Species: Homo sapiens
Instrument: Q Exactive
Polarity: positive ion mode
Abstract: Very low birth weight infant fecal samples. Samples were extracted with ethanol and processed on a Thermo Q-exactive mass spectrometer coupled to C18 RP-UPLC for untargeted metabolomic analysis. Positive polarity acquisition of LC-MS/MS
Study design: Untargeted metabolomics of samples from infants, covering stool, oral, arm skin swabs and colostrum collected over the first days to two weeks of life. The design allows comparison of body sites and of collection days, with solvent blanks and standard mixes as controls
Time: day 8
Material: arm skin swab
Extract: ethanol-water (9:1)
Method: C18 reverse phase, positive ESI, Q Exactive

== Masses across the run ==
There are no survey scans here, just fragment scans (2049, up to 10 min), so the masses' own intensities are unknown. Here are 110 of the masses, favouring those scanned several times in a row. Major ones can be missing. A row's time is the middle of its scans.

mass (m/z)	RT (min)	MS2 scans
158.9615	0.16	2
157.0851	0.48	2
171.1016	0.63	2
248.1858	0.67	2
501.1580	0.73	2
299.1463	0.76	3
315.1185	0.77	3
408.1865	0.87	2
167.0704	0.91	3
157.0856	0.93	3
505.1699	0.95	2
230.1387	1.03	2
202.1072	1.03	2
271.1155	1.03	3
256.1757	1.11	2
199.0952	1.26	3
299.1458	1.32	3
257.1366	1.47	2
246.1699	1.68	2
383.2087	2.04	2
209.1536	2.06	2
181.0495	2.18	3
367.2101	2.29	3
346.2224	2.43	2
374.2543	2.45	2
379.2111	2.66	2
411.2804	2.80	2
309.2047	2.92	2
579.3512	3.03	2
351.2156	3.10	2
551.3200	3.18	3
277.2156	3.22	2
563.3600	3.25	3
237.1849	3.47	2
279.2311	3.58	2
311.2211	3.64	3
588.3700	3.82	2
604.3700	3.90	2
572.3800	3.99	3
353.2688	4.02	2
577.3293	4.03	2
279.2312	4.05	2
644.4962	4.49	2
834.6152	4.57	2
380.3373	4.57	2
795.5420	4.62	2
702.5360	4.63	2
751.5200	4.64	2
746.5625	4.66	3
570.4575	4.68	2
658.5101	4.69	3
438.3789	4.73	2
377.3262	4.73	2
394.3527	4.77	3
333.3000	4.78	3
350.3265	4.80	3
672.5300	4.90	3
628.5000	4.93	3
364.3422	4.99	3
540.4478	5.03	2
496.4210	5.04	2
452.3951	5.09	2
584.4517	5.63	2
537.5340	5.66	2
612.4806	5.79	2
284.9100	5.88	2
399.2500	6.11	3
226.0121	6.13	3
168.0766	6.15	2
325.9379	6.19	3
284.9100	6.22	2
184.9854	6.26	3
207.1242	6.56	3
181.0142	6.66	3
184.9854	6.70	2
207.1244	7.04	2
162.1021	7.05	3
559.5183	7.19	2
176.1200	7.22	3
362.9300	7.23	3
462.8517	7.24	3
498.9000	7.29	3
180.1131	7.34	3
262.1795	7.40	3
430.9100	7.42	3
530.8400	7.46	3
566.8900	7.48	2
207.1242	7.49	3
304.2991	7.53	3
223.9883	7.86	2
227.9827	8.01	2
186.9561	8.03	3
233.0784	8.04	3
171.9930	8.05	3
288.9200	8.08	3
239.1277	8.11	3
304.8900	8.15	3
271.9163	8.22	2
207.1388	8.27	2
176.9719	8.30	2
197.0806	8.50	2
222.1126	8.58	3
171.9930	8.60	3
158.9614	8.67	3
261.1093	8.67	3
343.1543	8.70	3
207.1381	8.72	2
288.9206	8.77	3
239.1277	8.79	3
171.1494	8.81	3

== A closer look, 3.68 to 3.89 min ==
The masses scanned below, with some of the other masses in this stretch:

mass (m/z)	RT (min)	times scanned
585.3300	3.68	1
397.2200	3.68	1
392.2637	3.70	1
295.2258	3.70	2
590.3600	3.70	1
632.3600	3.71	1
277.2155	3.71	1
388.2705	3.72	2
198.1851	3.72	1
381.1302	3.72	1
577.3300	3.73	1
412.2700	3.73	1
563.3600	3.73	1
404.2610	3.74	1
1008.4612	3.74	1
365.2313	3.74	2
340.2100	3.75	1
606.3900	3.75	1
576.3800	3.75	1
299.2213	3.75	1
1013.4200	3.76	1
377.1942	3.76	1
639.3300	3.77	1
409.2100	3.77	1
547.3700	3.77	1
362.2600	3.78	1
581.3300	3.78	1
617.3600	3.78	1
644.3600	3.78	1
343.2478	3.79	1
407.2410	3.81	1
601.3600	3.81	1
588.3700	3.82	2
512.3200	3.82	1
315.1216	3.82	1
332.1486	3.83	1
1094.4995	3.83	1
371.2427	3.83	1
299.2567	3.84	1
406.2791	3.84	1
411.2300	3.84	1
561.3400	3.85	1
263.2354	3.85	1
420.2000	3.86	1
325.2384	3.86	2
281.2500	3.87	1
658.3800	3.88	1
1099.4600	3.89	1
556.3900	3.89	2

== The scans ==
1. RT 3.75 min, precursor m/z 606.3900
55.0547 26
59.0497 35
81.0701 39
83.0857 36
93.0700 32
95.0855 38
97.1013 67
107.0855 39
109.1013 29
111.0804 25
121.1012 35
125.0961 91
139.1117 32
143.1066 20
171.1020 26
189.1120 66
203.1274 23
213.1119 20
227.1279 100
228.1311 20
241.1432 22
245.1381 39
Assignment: Ion formula probably C30H56NO11+.
Assigned peaks: 55.0547 C4H7+; 59.0497 C3H7O+; 81.0701 C6H9+; 83.0857 C6H11+; 93.0700 C7H9+; 95.0855 C7H11+; 97.1013 C7H13+; 107.0855 C8H11+; 109.1013 C8H13+; 111.0804 C7H11O+; 139.1117 C9H15O+; 143.1066 C8H15O2+; 171.1020 C9H15O3+; 189.1120 C9H17O4+; 203.1274 C10H19O4+; 213.1119 C11H17O4+; 227.1279 C12H19O4+; 241.1432 C13H21O4+; 245.1381 C12H21O5+

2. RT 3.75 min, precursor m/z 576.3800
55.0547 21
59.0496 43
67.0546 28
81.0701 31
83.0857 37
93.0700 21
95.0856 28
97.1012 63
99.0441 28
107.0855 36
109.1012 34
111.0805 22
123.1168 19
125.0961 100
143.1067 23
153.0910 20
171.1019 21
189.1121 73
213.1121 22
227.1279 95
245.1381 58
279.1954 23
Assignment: Small ions: 123.1168 C9H15+, 109.1012 C8H13+, 107.0855 C8H11+, 97.1012 C7H13+, 95.0856 C7H11+, 93.0700 C7H9+, 83.0857 C6H11+, 81.0701 C6H9+, 67.0546 C5H7+, 59.0496 C3H7O+, 55.0547 C4H7+. Ranked ion formulas (unconfirmed): C33H55NO5P+ 0.15.

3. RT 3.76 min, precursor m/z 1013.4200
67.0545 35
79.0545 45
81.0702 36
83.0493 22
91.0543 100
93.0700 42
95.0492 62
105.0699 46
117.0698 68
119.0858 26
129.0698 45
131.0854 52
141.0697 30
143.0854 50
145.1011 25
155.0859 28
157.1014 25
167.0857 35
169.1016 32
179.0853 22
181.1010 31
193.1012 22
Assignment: Small ions: 169.1016 C13H13+, 157.1014 C12H13+, 155.0859 C12H11+, 145.1011 C11H13+, 143.0854 C11H11+, 141.0697 C11H9+, 131.0854 C10H11+, 129.0698 C10H9+, 119.0858 C9H11+, 117.0698 C9H9+, 105.0699 C8H9+, 93.0700 C7H9+, 91.0543 C7H7+, 81.0702 C6H9+, 79.0545 C6H7+, 67.0545 C5H7+. Possible markers: 91.0543 (benzyl or tropylium).

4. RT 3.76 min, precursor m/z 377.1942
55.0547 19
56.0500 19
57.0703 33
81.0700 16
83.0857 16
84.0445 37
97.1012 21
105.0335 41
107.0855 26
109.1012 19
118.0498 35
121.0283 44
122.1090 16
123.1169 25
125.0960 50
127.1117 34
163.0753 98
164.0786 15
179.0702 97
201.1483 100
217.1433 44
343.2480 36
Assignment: Ion formula probably C19H30NaO6+. This ion alone may not settle the call. (p = 0.68).
Assigned peaks: 55.0547 C4H7+; 57.0703 C4H9+; 81.0700 C6H9+; 83.0857 C6H11+; 97.1012 C7H13+; 105.0335 C7H5O+; 107.0855 C8H11+; 109.1012 C8H13+; 121.0283 C7H5O2+; 123.1169 C9H15+; 127.1117 C8H15O+; 163.0753 C10H11O2+; 179.0702 C10H11O3+; 201.1483 C11H21O3+; 217.1433 C11H21O4+

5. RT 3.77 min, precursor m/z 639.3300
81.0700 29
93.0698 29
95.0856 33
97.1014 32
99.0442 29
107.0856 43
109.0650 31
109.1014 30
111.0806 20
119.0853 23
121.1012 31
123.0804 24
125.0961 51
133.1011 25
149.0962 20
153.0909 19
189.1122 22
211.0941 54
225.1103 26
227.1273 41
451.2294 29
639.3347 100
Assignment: Ion formula probably C31H52NaO12+.
Assigned peaks: 81.0700 C6H9+; 93.0698 C7H9+; 95.0856 C7H11+; 97.1014 C7H13+; 99.0442 C5H7O2+; 107.0856 C8H11+; 109.0650 C7H9O+; 109.1014 C8H13+; 111.0806 C7H11O+; 119.0853 C9H11+; 133.1011 C10H13+; 149.0962 C10H13O+; 153.0909 C9H13O2+; 189.1122 C9H17O4+; 211.0941 C9H16NaO4+; 225.1103 C10H18NaO4+; 227.1273 C12H19O4+; 451.2294 C22H36NaO8+; 639.3347 precursor

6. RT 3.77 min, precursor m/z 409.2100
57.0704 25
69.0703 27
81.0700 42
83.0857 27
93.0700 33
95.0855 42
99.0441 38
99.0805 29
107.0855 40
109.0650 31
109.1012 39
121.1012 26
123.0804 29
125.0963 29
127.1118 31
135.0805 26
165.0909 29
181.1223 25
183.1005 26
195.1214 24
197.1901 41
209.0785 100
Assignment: Small ions: 109.1012 C8H13+, 107.0855 C8H11+, 95.0855 C7H11+, 93.0700 C7H9+, 83.0857 C6H11+, 81.0700 C6H9+, 69.0703 C5H9+, 57.0704 C4H9+.

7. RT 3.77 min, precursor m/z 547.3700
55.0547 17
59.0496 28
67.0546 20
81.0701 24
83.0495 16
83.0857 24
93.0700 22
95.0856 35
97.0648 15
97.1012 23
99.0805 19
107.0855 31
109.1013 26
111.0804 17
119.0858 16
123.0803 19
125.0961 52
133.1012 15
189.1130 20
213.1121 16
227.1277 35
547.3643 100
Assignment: Small ions: 133.1012 C10H13+, 119.0858 C9H11+, 109.1013 C8H13+, 107.0855 C8H11+, 97.1012 C7H13+, 95.0856 C7H11+, 93.0700 C7H9+, 83.0857 C6H11+, 81.0701 C6H9+, 67.0546 C5H7+, 59.0496 C3H7O+, 55.0547 C4H7+.

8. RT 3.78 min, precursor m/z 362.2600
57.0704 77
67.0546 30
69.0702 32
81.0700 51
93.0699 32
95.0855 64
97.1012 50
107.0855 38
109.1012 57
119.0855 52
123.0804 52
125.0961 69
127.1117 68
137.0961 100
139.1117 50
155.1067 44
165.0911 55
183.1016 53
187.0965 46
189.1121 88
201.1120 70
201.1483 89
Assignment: Small ions: 119.0855 C9H11+, 109.1012 C8H13+, 107.0855 C8H11+, 97.1012 C7H13+, 95.0855 C7H11+, 93.0699 C7H9+, 81.0700 C6H9+, 69.0702 C5H9+, 67.0546 C5H7+, 57.0704 C4H9+.

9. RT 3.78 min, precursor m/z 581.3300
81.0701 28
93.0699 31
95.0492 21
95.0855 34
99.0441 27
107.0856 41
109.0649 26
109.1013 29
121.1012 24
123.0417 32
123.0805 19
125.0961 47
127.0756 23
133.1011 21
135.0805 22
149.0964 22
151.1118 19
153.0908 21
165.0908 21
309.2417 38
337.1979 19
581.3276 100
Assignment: Ion formula probably C29H50NaO10+. This ion alone may not settle the call. (p = 0.59).
Assigned peaks: 81.0701 C6H9+; 93.0699 C7H9+; 95.0492 C6H7O+; 95.0855 C7H11+; 99.0441 C5H7O2+; 107.0856 C8H11+; 109.0649 C7H9O+; 109.1013 C8H13+; 123.0417 C5H8NaO2+; 127.0756 C7H11O2+; 133.1011 C10H13+; 135.0805 C9H11O+; 149.0964 C10H13O+; 151.1118 C10H15O+; 153.0908 C9H13O2+; 165.0908 C10H13O2+; 337.1979 C17H30NaO5+; 581.3276 precursor

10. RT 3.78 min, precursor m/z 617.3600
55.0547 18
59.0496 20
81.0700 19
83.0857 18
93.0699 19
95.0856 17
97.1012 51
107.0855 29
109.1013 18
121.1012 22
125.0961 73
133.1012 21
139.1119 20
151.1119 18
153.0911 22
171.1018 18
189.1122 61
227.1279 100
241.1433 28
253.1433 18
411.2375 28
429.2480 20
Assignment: Small ions: 133.1012 C10H13+, 109.1013 C8H13+, 107.0855 C8H11+, 97.1012 C7H13+, 95.0856 C7H11+, 93.0699 C7H9+, 83.0857 C6H11+, 81.0700 C6H9+, 59.0496 C3H7O+, 55.0547 C4H7+.

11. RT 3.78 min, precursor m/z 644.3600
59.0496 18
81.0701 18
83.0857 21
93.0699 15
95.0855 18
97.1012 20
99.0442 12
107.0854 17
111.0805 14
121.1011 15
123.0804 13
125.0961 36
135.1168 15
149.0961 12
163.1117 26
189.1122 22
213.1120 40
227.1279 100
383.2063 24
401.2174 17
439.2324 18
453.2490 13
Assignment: Small ions: 135.1168 C10H15+, 107.0854 C8H11+, 97.1012 C7H13+, 95.0855 C7H11+, 93.0699 C7H9+, 83.0857 C6H11+, 81.0701 C6H9+, 59.0496 C3H7O+. Ranked ion formulas (unconfirmed): C32H54NO12+ 0.08.

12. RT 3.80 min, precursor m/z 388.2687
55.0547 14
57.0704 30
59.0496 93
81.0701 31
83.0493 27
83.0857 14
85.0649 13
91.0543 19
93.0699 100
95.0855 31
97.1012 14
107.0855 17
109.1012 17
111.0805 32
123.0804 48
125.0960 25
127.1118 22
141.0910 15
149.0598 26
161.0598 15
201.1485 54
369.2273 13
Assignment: C20H38NO6+; most likely C20H34O6 as [M+NH4]+. No structure assigned. (p = 0.81).
Assigned peaks: 55.0547 C4H7+; 57.0704 C4H9+; 59.0496 C3H7O+; 81.0701 C6H9+; 83.0493 C5H7O+; 83.0857 C6H11+; 85.0649 C5H9O+; 91.0543 C7H7+; 93.0699 C7H9+; 95.0855 C7H11+; 97.1012 C7H13+; 107.0855 C8H11+; 109.1012 C8H13+; 111.0805 C7H11O+; 127.1118 C8H15O+; 141.0910 C8H13O2+; 149.0598 C9H9O2+; 161.0598 C10H9O2+; 201.1485 C11H21O3+

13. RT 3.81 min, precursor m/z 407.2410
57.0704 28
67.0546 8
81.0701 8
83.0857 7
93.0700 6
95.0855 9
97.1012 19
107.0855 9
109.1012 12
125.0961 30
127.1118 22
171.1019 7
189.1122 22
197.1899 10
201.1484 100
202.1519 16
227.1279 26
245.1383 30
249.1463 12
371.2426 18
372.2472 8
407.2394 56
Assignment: Ion formula probably C21H36NaO6+. This ion alone may not settle the call. (p = 0.69).
Assigned peaks: 57.0704 C4H9+; 67.0546 C5H7+; 81.0701 C6H9+; 83.0857 C6H11+; 93.0700 C7H9+; 95.0855 C7H11+; 97.1012 C7H13+; 107.0855 C8H11+; 109.1012 C8H13+; 127.1118 C8H15O+; 171.1019 C9H15O3+; 189.1122 C9H17O4+; 197.1899 C13H25O+; 201.1484 C11H21O3+; 227.1279 C12H19O4+; 245.1383 C12H21O5+; 249.1463 C13H22NaO3+; 407.2394 precursor

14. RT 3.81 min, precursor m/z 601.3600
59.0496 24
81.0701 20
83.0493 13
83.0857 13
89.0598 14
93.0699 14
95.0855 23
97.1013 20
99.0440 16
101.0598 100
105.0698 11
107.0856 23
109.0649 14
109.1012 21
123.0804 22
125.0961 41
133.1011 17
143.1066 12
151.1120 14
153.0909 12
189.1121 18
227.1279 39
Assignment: Ion formula probably C31H53O11+. This ion alone may not settle the call. (p = 0.69).
Assigned peaks: 59.0496 C3H7O+; 81.0701 C6H9+; 83.0493 C5H7O+; 83.0857 C6H11+; 89.0598 C4H9O2+; 93.0699 C7H9+; 95.0855 C7H11+; 97.1013 C7H13+; 99.0440 C5H7O2+; 101.0598 C5H9O2+; 105.0698 C8H9+; 107.0856 C8H11+; 109.0649 C7H9O+; 109.1012 C8H13+; 133.1011 C10H13+; 143.1066 C8H15O2+; 151.1120 C10H15O+; 153.0909 C9H13O2+; 189.1121 C9H17O4+; 227.1279 C12H19O4+

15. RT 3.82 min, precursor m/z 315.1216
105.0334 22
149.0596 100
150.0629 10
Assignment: Likely Diethylene glycol dibenzoate, O=C(OCCOCCOC(=O)c1ccccc1)c1ccccc1 (C18H18O5, [M+H]+). (p = 0.84).
Assigned peaks: 105.0334 C7H5O+ benzoyl; 149.0596 C9H9O2+
Ranked candidates for C18H18O5 [M+H]+: Diethylene glycol dibenzoate, O=C(OCCOCCOC(=O)c1ccccc1)c1ccccc1, p=0.84; not listed, p=0.16

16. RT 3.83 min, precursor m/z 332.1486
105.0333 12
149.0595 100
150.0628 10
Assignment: Appears at about the same time as scan 15, and together they fit one molecule, C18H18O5, as [M+H]+ there and [M+NH4]+ here. Tentatively Diethylene glycol dibenzoate, O=C(OCCOCCOC(=O)c1ccccc1)c1ccccc1 (C18H18O5, [M+NH4]+). (p = 0.70).
Assigned peaks: 105.0333 C7H5O+; 149.0595 C9H9O2+
Ranked candidates for C18H18O5 [M+NH4]+: Diethylene glycol dibenzoate, O=C(OCCOCCOC(=O)c1ccccc1)c1ccccc1, p=0.70; not listed, p=0.30

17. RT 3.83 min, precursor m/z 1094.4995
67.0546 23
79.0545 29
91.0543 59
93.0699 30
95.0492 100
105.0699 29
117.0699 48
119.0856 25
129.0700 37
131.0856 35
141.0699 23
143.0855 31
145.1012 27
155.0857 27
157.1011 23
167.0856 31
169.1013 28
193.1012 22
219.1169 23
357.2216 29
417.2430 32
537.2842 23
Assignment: Small ions: 169.1013 C13H13+, 157.1011 C12H13+, 155.0857 C12H11+, 145.1012 C11H13+, 143.0855 C11H11+, 141.0699 C11H9+, 131.0856 C10H11+, 129.0700 C10H9+, 119.0856 C9H11+, 117.0699 C9H9+, 105.0699 C8H9+, 93.0699 C7H9+, 91.0543 C7H7+, 79.0545 C6H7+, 67.0546 C5H7+. Possible markers: 91.0543 (benzyl or tropylium).

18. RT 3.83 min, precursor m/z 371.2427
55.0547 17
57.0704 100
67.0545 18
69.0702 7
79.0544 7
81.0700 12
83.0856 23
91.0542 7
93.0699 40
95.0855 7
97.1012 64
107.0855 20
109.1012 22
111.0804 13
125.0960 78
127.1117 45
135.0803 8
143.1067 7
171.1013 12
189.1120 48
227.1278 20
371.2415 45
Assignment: Ion formula probably C20H35O6+. (p = 0.88).
Assigned peaks: 55.0547 C4H7+; 57.0704 C4H9+; 67.0545 C5H7+; 69.0702 C5H9+; 79.0544 C6H7+; 81.0700 C6H9+; 83.0856 C6H11+; 91.0542 C7H7+; 93.0699 C7H9+; 95.0855 C7H11+; 97.1012 C7H13+; 107.0855 C8H11+; 109.1012 C8H13+; 111.0804 C7H11O+; 127.1117 C8H15O+; 135.0803 C9H11O+; 143.1067 C8H15O2+; 171.1013 C9H15O3+; 189.1120 C9H17O4+; 227.1278 C12H19O4+; 371.2415 precursor

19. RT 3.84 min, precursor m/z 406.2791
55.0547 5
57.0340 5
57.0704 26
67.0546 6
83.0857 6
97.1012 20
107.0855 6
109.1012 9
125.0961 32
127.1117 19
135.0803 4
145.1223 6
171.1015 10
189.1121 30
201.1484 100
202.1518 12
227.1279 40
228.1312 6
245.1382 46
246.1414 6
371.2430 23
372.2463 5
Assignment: Ion formula probably C20H40NO7+.
Assigned peaks: 55.0547 C4H7+; 57.0340 C3H5O+; 57.0704 C4H9+; 67.0546 C5H7+; 83.0857 C6H11+; 97.1012 C7H13+; 107.0855 C8H11+; 109.1012 C8H13+; 127.1117 C8H15O+; 135.0803 C9H11O+; 145.1223 C8H17O2+; 171.1015 C9H15O3+; 189.1121 C9H17O4+; 201.1484 C11H21O3+; 245.1382 C12H21O5+; 371.2430 C20H35O6+

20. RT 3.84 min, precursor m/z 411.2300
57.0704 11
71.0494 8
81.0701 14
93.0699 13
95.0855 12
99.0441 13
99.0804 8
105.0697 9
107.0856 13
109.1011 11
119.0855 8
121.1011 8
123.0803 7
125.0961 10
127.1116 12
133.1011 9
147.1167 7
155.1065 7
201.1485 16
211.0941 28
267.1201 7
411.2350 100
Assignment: Small ions: 147.1167 C11H15+, 133.1011 C10H13+, 119.0855 C9H11+, 109.1011 C8H13+, 107.0856 C8H11+, 105.0697 C8H9+, 95.0855 C7H11+, 93.0699 C7H9+, 81.0701 C6H9+, 57.0704 C4H9+.

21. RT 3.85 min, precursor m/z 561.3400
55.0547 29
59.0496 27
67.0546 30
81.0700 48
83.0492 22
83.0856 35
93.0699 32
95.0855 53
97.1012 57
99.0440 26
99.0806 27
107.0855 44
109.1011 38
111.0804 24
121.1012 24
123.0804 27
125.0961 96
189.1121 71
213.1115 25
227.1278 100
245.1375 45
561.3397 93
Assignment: Ion formula probably C30H50NaO8+. This ion alone may not settle the call. (p = 0.82).
Assigned peaks: 55.0547 C4H7+; 59.0496 C3H7O+; 67.0546 C5H7+; 81.0700 C6H9+; 83.0492 C5H7O+; 83.0856 C6H11+; 93.0699 C7H9+; 95.0855 C7H11+; 97.1012 C7H13+; 99.0440 C5H7O2+; 99.0806 C6H11O+; 107.0855 C8H11+; 109.1011 C8H13+; 111.0804 C7H11O+; 189.1121 C9H17O4+; 213.1115 C11H17O4+; 227.1278 C12H19O4+; 561.3397 precursor

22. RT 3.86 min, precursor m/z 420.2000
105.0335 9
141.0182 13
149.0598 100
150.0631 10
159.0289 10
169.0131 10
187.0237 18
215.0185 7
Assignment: Likely 2-[2-[2-(2-benzoyloxyethoxy)ethoxy]ethoxy]ethyl benzoate, O=C(OCCOCCOCCOCCOC(=O)c1ccccc1)c1ccccc1 (C22H26O7, [M+NH4]+). (p = 0.74).
Assigned peaks: 105.0335 C7H5O+ benzoyl; 141.0182 C6H5O4+; 149.0598 C9H9O2+; 159.0289 C6H7O5+; 169.0131 C7H5O5+; 187.0237 C7H7O6+; 215.0185 C8H7O7+
Ranked candidates for C22H26O7 [M+NH4]+: 2-[2-[2-(2-benzoyloxyethoxy)ethoxy]ethoxy]ethyl benzoate, O=C(OCCOCCOCCOCCOC(=O)c1ccccc1)c1ccccc1, p=0.74; not listed, p=0.26

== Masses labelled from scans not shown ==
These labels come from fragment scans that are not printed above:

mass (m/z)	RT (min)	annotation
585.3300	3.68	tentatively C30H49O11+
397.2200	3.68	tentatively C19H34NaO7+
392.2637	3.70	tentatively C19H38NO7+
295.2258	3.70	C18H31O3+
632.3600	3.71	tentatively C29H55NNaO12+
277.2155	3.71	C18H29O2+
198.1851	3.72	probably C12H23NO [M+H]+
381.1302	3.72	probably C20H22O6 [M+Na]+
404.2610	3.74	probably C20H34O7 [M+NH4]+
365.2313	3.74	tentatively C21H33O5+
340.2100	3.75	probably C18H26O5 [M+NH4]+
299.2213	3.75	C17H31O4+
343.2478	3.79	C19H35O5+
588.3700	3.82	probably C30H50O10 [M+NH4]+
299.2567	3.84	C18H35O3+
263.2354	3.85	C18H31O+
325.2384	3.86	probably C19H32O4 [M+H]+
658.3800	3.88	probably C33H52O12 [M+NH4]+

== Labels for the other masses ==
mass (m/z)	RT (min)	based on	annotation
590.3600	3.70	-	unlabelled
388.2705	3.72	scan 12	probably C20H34O6 [M+NH4]+
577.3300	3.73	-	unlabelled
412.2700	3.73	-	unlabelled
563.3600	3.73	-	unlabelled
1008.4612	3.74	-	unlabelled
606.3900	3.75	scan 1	tentatively C30H56NO11+
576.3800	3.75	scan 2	unlabelled
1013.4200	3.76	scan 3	unlabelled
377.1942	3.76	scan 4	tentatively C19H30NaO6+
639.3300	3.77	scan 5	tentatively C31H52NaO12+
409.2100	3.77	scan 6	unlabelled
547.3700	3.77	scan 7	unlabelled
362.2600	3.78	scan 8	unlabelled
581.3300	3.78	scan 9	tentatively C29H50NaO10+
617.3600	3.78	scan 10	unlabelled
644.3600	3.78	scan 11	unlabelled
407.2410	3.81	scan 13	tentatively C21H36NaO6+
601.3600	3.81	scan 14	tentatively C31H53O11+
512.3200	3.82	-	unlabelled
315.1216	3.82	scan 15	likely Diethylene glycol dibenzoate, C18H18O5 [M+H]+, usually a lab contaminant
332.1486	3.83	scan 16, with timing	probably [M+NH4]+ of the molecule that gives 315.1216 (likely Diethylene glycol dibenzoate), usually a lab contaminant
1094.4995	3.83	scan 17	unlabelled
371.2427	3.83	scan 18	tentatively C20H35O6+
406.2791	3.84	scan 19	tentatively C20H40NO7+
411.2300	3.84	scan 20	unlabelled
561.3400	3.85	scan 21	tentatively C30H50NaO8+
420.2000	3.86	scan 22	likely 2-[2-[2-(2-benzoyloxyethoxy)ethoxy]ethoxy]ethyl benzoate, C22H26O7 [M+NH4]+, usually a lab contaminant
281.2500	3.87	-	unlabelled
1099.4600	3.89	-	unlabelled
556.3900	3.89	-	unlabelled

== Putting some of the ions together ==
- At 3.82 min, 2 masses probably come from one molecule, likely Diethylene glycol dibenzoate (C18H18O5), usually a lab contaminant: 315.1216 [M+H]+ and 332.1486 [M+NH4]+.